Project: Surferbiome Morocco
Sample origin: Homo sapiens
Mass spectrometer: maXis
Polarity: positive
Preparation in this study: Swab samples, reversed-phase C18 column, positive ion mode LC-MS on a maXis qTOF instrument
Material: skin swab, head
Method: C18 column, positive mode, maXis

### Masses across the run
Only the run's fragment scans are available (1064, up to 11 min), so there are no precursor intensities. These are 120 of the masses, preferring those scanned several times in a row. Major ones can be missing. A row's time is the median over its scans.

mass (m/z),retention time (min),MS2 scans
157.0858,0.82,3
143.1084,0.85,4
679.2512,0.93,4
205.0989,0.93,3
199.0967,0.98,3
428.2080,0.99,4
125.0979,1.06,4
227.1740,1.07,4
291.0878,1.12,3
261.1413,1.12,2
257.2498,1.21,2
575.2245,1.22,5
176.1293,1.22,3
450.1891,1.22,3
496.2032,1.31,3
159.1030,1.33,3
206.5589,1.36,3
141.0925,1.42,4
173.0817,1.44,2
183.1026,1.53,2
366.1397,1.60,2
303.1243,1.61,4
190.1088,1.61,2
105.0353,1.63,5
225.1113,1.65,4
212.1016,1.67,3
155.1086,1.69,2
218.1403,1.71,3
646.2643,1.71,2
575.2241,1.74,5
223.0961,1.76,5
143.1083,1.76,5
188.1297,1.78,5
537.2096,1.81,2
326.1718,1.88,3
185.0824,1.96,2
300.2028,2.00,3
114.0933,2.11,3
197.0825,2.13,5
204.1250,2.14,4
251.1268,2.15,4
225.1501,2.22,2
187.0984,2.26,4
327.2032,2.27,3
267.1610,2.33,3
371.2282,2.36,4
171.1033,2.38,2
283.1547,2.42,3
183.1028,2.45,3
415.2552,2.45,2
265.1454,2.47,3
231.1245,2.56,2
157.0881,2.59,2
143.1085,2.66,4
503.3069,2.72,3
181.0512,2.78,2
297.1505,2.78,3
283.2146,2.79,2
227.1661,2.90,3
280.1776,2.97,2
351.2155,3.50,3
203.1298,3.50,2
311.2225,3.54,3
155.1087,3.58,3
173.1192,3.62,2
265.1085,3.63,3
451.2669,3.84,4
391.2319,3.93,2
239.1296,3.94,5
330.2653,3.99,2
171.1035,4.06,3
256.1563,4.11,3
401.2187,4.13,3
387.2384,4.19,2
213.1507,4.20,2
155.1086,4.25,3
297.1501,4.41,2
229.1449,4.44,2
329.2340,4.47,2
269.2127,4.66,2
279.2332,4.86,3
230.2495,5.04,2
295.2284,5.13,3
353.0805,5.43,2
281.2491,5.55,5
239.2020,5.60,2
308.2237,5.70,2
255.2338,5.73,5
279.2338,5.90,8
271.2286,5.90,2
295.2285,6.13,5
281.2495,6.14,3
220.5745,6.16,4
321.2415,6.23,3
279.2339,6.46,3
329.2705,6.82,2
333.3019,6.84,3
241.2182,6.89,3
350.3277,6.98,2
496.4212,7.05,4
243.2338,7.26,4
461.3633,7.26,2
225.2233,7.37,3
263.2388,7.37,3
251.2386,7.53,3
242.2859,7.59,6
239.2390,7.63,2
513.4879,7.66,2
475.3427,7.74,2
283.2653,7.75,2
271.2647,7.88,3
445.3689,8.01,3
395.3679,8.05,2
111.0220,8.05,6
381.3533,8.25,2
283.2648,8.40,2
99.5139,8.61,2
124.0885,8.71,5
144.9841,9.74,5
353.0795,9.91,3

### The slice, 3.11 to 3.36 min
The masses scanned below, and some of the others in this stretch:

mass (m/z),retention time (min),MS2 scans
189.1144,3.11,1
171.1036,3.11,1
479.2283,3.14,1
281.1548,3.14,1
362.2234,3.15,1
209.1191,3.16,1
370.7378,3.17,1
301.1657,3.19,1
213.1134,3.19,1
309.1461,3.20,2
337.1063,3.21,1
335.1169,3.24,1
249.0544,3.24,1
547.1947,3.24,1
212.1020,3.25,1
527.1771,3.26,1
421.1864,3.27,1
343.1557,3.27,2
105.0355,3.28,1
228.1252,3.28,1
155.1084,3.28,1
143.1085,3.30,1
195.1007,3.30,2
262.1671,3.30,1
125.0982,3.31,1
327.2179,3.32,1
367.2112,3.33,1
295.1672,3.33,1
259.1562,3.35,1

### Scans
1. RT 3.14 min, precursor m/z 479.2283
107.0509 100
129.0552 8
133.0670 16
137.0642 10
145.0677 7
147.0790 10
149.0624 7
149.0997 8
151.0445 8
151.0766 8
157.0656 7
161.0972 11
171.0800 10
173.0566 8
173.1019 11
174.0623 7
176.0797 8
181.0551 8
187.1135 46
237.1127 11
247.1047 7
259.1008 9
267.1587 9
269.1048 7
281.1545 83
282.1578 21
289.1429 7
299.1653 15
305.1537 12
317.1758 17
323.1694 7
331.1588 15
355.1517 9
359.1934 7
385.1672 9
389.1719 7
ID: [M+H]+ of C25H34O9; a weak lead is OCC1OC(OC(CCc2ccc(O)cc2)CC(O)CCc2ccc(O)cc2)C(O)C(O)C1O or something close to it.
Possible structures for C25H34O9 [M+H]+ (probability): OCC1OC(OC(CCc2ccc(O)cc2)CC(O)CCc2ccc(O)cc2)C(O)C(O)C1O 0.32; OCC1OC(OC(CCc2ccc(O)cc2)C(O)CCCc2ccc(O)cc2)C(O)C(O)C1O 0.04; something else 0.64
Peaks: 107.0509 = C7H7O+; 129.0552 = C6H9O3+; 133.0670 = C9H9O+; 145.0677 = C10H9O+; 149.0624 = C9H9O2+; 151.0766 = C9H11O2+; 157.0656 = C11H9O+; 161.0972 = C11H13O+; 187.1135 = C13H15O+; 237.1127 = C13H17O4+; 259.1008 = C15H15O4+; 267.1587 = C15H23O4+; 269.1048 = C13H17O6+; 281.1545 = C19H21O2+; 289.1429 = C17H21O4+; 299.1653 = C19H23O3+; 317.1758 = C19H25O4+; 323.1694 = C14H27O8+; 331.1588 = C19H23O5+; 385.1672 = C22H25O6+

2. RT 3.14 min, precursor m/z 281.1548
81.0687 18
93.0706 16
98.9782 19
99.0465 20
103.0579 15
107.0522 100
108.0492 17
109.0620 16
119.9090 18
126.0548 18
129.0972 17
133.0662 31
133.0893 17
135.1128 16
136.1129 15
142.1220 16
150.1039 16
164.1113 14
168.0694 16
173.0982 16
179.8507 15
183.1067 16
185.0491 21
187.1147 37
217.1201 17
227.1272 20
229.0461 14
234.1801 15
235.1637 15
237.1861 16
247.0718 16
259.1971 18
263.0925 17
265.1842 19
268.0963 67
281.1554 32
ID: Ion formula probably C19H21O2+. This spectrum alone may not be enough to confirm it. Much of the strong signal is not assigned to this ion.

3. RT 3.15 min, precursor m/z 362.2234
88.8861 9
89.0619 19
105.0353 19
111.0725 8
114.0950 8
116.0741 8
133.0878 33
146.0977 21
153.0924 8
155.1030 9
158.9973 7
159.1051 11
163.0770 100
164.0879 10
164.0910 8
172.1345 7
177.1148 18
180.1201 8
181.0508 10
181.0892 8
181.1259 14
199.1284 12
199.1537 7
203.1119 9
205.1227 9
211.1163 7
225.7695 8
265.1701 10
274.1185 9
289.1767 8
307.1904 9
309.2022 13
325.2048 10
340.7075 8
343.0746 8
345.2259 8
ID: Low-mass fragments fit 89.0619 C4H9O2+. No formula scored well. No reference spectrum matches.

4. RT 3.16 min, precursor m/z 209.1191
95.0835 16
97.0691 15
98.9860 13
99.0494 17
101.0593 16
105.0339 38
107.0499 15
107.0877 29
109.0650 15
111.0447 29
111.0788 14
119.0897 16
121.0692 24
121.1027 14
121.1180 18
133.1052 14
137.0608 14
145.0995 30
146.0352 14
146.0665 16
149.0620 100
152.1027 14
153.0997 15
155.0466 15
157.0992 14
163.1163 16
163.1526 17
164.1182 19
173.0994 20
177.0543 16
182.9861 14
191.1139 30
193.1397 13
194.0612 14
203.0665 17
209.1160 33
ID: Ion formula C12H17O3+; adduct and structure open.

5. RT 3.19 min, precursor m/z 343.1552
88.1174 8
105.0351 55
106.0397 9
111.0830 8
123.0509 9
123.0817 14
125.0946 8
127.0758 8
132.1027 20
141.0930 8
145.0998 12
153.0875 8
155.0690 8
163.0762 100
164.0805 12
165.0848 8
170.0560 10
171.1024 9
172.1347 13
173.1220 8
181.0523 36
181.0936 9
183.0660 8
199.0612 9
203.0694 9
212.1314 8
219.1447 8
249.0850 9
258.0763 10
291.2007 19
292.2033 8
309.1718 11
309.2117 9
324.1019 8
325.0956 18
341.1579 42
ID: [M+H]+ of C20H22O5; a weak lead is Di(propylene glycol) dibenzoate, CC(COCC(C)OC(=O)c1ccccc1)OC(=O)c1ccccc1 or something close to it.
Possible structures for C20H22O5 [M+H]+ (probability): Di(propylene glycol) dibenzoate, CC(COCC(C)OC(=O)c1ccccc1)OC(=O)c1ccccc1 0.43; 2-(2-benzoyloxypropoxy)propyl benzoate, CC(COC(=O)c1ccccc1)OCC(C)OC(=O)c1ccccc1 0.17; 3-(3-benzoyloxypropoxy)propyl benzoate, O=C(OCCCOCCCOC(=O)c1ccccc1)c1ccccc1 0.11; something else 0.29
Peaks: 105.0351 = C7H5O+; 111.0830 = C7H11O+; 123.0817 = C8H11O+; 127.0758 = C7H11O2+; 141.0930 = C8H13O2+; 163.0762 = C10H11O2+; 171.1024 = C9H15O3+; 181.0523 = C9H9O4+; 183.0660 = C9H11O4+; 199.0612 = C9H11O5+

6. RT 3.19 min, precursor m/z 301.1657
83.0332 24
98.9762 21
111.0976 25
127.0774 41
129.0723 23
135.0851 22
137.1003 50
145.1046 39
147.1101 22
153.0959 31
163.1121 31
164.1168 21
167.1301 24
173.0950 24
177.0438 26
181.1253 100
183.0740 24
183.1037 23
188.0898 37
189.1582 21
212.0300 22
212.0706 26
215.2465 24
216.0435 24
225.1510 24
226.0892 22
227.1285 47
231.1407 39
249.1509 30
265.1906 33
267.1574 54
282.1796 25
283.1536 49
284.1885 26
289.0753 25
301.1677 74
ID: Mass differences fit H2O to 283.1536, HCl to 265.1906. No formula scored well. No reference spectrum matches.

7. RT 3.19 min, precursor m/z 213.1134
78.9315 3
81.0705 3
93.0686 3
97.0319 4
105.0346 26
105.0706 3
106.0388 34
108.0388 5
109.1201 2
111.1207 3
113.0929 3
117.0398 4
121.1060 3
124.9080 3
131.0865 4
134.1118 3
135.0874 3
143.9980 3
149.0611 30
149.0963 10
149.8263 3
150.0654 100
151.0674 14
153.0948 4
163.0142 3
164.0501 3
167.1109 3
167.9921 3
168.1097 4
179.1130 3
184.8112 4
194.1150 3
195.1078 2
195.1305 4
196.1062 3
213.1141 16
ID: Ion formula probably C11H17O4+. This spectrum alone may not be enough to confirm it. Much of the strong signal is not assigned to this ion.

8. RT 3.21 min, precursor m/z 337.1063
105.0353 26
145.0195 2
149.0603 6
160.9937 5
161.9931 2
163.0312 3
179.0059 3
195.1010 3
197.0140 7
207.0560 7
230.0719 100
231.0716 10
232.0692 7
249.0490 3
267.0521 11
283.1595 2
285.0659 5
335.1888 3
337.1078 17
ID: [M+Na]+ of C18H18O5, probably Diethylene glycol dibenzoate, O=C(OCCOCCOC(=O)c1ccccc1)c1ccccc1.
Possible structures for C18H18O5 [M+Na]+ (probability): Diethylene glycol dibenzoate, O=C(OCCOCCOC(=O)c1ccccc1)c1ccccc1 0.81; something else 0.19
Peaks: 105.0353 = C7H5O+ benzoyl; 337.1078 = C18H18NaO5+ precursor

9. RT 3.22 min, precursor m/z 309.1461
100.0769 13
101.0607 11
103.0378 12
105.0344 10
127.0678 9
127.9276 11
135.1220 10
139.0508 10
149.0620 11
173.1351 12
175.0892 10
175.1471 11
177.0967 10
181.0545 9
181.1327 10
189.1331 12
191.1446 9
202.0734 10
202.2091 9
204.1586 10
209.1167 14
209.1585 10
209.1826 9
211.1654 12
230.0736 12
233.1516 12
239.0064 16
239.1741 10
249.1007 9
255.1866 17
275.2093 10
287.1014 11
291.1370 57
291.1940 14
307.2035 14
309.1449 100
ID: Ion formula probably C15H21N2O5+. This scan alone may not settle the call.

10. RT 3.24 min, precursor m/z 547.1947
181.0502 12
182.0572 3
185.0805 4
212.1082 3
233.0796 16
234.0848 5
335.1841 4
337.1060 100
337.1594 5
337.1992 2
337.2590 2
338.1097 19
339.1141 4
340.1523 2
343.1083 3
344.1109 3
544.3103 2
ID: Tentative formulas, best first: C26H31N2O11+, score 0.12. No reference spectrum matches.

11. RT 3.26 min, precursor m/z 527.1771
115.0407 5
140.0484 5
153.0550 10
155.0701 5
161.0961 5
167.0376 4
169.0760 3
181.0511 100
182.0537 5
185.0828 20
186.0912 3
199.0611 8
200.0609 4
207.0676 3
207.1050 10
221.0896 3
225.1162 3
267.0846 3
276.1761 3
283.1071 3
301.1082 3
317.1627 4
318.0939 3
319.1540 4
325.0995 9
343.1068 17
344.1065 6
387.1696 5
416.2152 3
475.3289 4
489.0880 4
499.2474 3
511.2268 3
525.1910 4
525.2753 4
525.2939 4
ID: Ion C24H31O13+, likely [M+H]+ of C24H30O13; structure open.
Possible structures for C24H30O13 [M+H]+ (probability): COc1cc(C(=O)OCC2OC(Oc3cc(OC)c(OC)c(OC)c3)C(O)C(O)C2O)cc(OC)c1O 0.20; something else 0.80
Peaks: 115.0407 = C5H7O3+; 153.0550 = C8H9O3+; 155.0701 = C8H11O3+; 161.0961 = C11H13O+; 181.0511 = C9H9O4+; 185.0828 = C9H13O4+; 199.0611 = C9H11O5+; 207.1050 = C12H15O3+; 317.1627 = C15H25O7+; 343.1068 = C15H19O9+; 387.1696 = C18H27O9+

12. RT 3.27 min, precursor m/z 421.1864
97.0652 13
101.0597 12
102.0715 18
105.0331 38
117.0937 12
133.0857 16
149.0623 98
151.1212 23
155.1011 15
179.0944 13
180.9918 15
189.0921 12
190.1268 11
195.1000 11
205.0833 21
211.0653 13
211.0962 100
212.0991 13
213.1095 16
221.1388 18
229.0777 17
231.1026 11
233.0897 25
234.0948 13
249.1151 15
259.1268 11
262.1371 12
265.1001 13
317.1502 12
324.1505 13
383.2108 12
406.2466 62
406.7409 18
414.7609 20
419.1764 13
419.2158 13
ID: Ion formula probably C22H29O8+. Another ion of the same compound would help confirm this.

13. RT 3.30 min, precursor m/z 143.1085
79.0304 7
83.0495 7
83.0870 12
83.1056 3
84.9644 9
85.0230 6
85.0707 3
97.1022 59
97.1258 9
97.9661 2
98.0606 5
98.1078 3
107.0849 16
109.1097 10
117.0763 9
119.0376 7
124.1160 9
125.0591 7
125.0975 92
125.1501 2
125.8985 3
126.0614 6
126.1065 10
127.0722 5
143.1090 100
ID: Ion C8H15O2+, likely [M+H]+ of C8H14O2; structure open. Class: Lactones. This scan alone may not settle the call.
Possible structures for C8H14O2 [M+H]+ (probability): CCCC1CCCC(=O)O1 0.34; gamma-Octanolactone, CCCCC1CCC(=O)O1 0.11; something else 0.55
Peaks: 83.0495 = C5H7O+ (C3H8O lost); 83.0870 = C6H11+ (C2H4O2 lost); 97.1022 = C7H13+ (CH2O2 lost); 107.0849 = C8H11+ (2 H2O lost); 125.0975 = C8H13O+ (H2O lost); 143.1090 = C8H15O2+ precursor

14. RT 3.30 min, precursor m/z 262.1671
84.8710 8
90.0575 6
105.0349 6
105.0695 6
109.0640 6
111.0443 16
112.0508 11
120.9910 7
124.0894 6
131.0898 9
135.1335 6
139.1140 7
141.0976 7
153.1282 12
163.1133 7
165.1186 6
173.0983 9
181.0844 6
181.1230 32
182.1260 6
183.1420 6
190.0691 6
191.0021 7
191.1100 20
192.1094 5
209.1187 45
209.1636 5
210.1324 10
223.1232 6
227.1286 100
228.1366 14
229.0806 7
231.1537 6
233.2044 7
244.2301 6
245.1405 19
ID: Ion formula C12H24NO5+; adduct and structure open.
Peaks: 90.0575 = C3H8NO2+; 105.0349 = C7H5O+; 105.0695 = C8H9+; 111.0443 = C6H7O2+; 139.1140 = C9H15O+; 153.1282 = C10H17O+; 163.1133 = C11H15O+; 173.0983 = C12H13O+; 181.1230 = C11H17O2+; 191.1100 = C12H15O2+; 209.1187 = C12H17O3+ (2 H2O + NH3 lost); 227.1286 = C12H19O4+ (H2O + NH3 lost); 245.1405 = C12H21O5+ (NH3 lost)

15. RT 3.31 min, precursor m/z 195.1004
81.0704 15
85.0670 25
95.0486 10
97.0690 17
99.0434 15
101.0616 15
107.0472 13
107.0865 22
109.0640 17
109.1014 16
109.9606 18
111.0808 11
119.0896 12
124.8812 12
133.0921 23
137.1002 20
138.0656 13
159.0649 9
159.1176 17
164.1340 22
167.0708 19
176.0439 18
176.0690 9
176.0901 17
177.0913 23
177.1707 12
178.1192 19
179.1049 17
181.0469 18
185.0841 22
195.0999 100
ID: Ion formula probably C9H16NaO3+. Another ion of the same compound would help confirm this.

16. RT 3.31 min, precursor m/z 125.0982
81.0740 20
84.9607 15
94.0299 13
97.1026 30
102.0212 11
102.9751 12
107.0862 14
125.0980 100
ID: Elutes with scan 13, and together they fit one molecule, C8H14O2, as [M+H]+ there and [M+H-H2O]+ here. The ion is then C8H13O+.

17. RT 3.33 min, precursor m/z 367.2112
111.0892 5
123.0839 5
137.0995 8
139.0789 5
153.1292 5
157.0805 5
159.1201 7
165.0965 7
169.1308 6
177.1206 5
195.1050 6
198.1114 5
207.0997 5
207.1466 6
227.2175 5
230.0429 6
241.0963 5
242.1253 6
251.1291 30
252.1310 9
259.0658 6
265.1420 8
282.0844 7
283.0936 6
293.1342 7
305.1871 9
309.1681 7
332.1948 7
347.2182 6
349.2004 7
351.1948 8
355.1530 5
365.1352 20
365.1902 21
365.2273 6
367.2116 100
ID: Ion formula probably C18H32NaO6+. Another ion of the same compound would help confirm this.

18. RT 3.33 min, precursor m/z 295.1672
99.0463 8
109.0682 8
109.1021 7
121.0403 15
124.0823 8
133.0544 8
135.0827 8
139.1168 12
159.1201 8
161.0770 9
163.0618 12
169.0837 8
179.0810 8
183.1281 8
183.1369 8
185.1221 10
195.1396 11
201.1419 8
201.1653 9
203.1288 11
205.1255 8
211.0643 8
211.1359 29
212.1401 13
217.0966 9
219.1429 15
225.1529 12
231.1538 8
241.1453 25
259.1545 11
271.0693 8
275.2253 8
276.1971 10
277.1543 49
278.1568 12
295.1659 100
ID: Tentative formulas, best first: C15H23N2O4+, score 0.72. The first would be C15H22N2O4 as [M+H]+. Under C15H23N2O4+: fragment formulas: 277.1543 C15H21N2O3+, 241.1453 C13H21O4+, 225.1529 C13H21O3+, 211.1359 C12H19O3+, 205.1255 C13H17O2+, 203.1288 C10H19O4+, 201.1419 C13H17N2+, 195.1396 C12H19O2+, 135.0827 C9H11O+, 121.0403 C6H5N2O+, 109.1021 C8H13+, 99.0463 C5H7O2+. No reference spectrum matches.

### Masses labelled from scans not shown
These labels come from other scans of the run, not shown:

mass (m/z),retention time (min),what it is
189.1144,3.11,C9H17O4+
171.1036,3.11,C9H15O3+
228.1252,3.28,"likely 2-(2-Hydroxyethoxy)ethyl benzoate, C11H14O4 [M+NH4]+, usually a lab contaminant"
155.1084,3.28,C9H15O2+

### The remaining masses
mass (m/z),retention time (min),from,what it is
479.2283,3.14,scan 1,"tentatively OCC1OC(OC(CCc2ccc(O)cc2)CC(O)CCc2ccc(O)cc2)C(O)C(O)C1O or an isomer, C25H34O9 [M+H]+"
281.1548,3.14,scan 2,tentatively C19H21O2+ (the spectrum may be mixed)
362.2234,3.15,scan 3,not assigned
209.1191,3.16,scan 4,probably C12H17O3+
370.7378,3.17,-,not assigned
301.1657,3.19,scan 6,not assigned
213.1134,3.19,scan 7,tentatively C11H17O4+ (the spectrum may be mixed)
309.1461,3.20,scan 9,tentatively C15H21N2O5+
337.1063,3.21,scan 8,"likely Diethylene glycol dibenzoate, C18H18O5 [M+Na]+, usually a lab contaminant"
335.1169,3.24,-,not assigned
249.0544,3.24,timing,"probably [M+K]+ of the molecule that gives 228.1252 (likely 2-(2-Hydroxyethoxy)ethyl benzoate), usually a lab contaminant"
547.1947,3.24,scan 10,not assigned
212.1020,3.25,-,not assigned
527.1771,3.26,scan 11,probably C24H30O13 [M+H]+
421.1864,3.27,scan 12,tentatively C22H29O8+
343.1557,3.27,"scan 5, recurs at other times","tentatively Di(propylene glycol) dibenzoate or an isomer, C20H22O5 [M+H]+, usually a lab contaminant (perhaps background, or a peak's tail)"
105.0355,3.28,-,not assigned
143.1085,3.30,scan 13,probably C8H14O2 [M+H]+
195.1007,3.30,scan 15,tentatively C9H16NaO3+
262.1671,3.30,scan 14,C12H24NO5+
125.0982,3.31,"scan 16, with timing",probably [M+H-H2O]+ of the molecule that gives 143.1085 (C8H14O2)
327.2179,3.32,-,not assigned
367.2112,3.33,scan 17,tentatively C18H32NaO6+
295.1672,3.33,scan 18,not assigned
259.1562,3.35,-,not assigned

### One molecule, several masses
- At 3.28 min, 2 masses probably come from one molecule, likely 2-(2-Hydroxyethoxy)ethyl benzoate (C11H14O4), usually a lab contaminant: 228.1252 [M+NH4]+ and 249.0544 [M+K]+.
- At 3.30 min, 2 masses probably come from one molecule, C8H14O2: 143.1085 [M+H]+ and 125.0982 [M+H-H2O]+.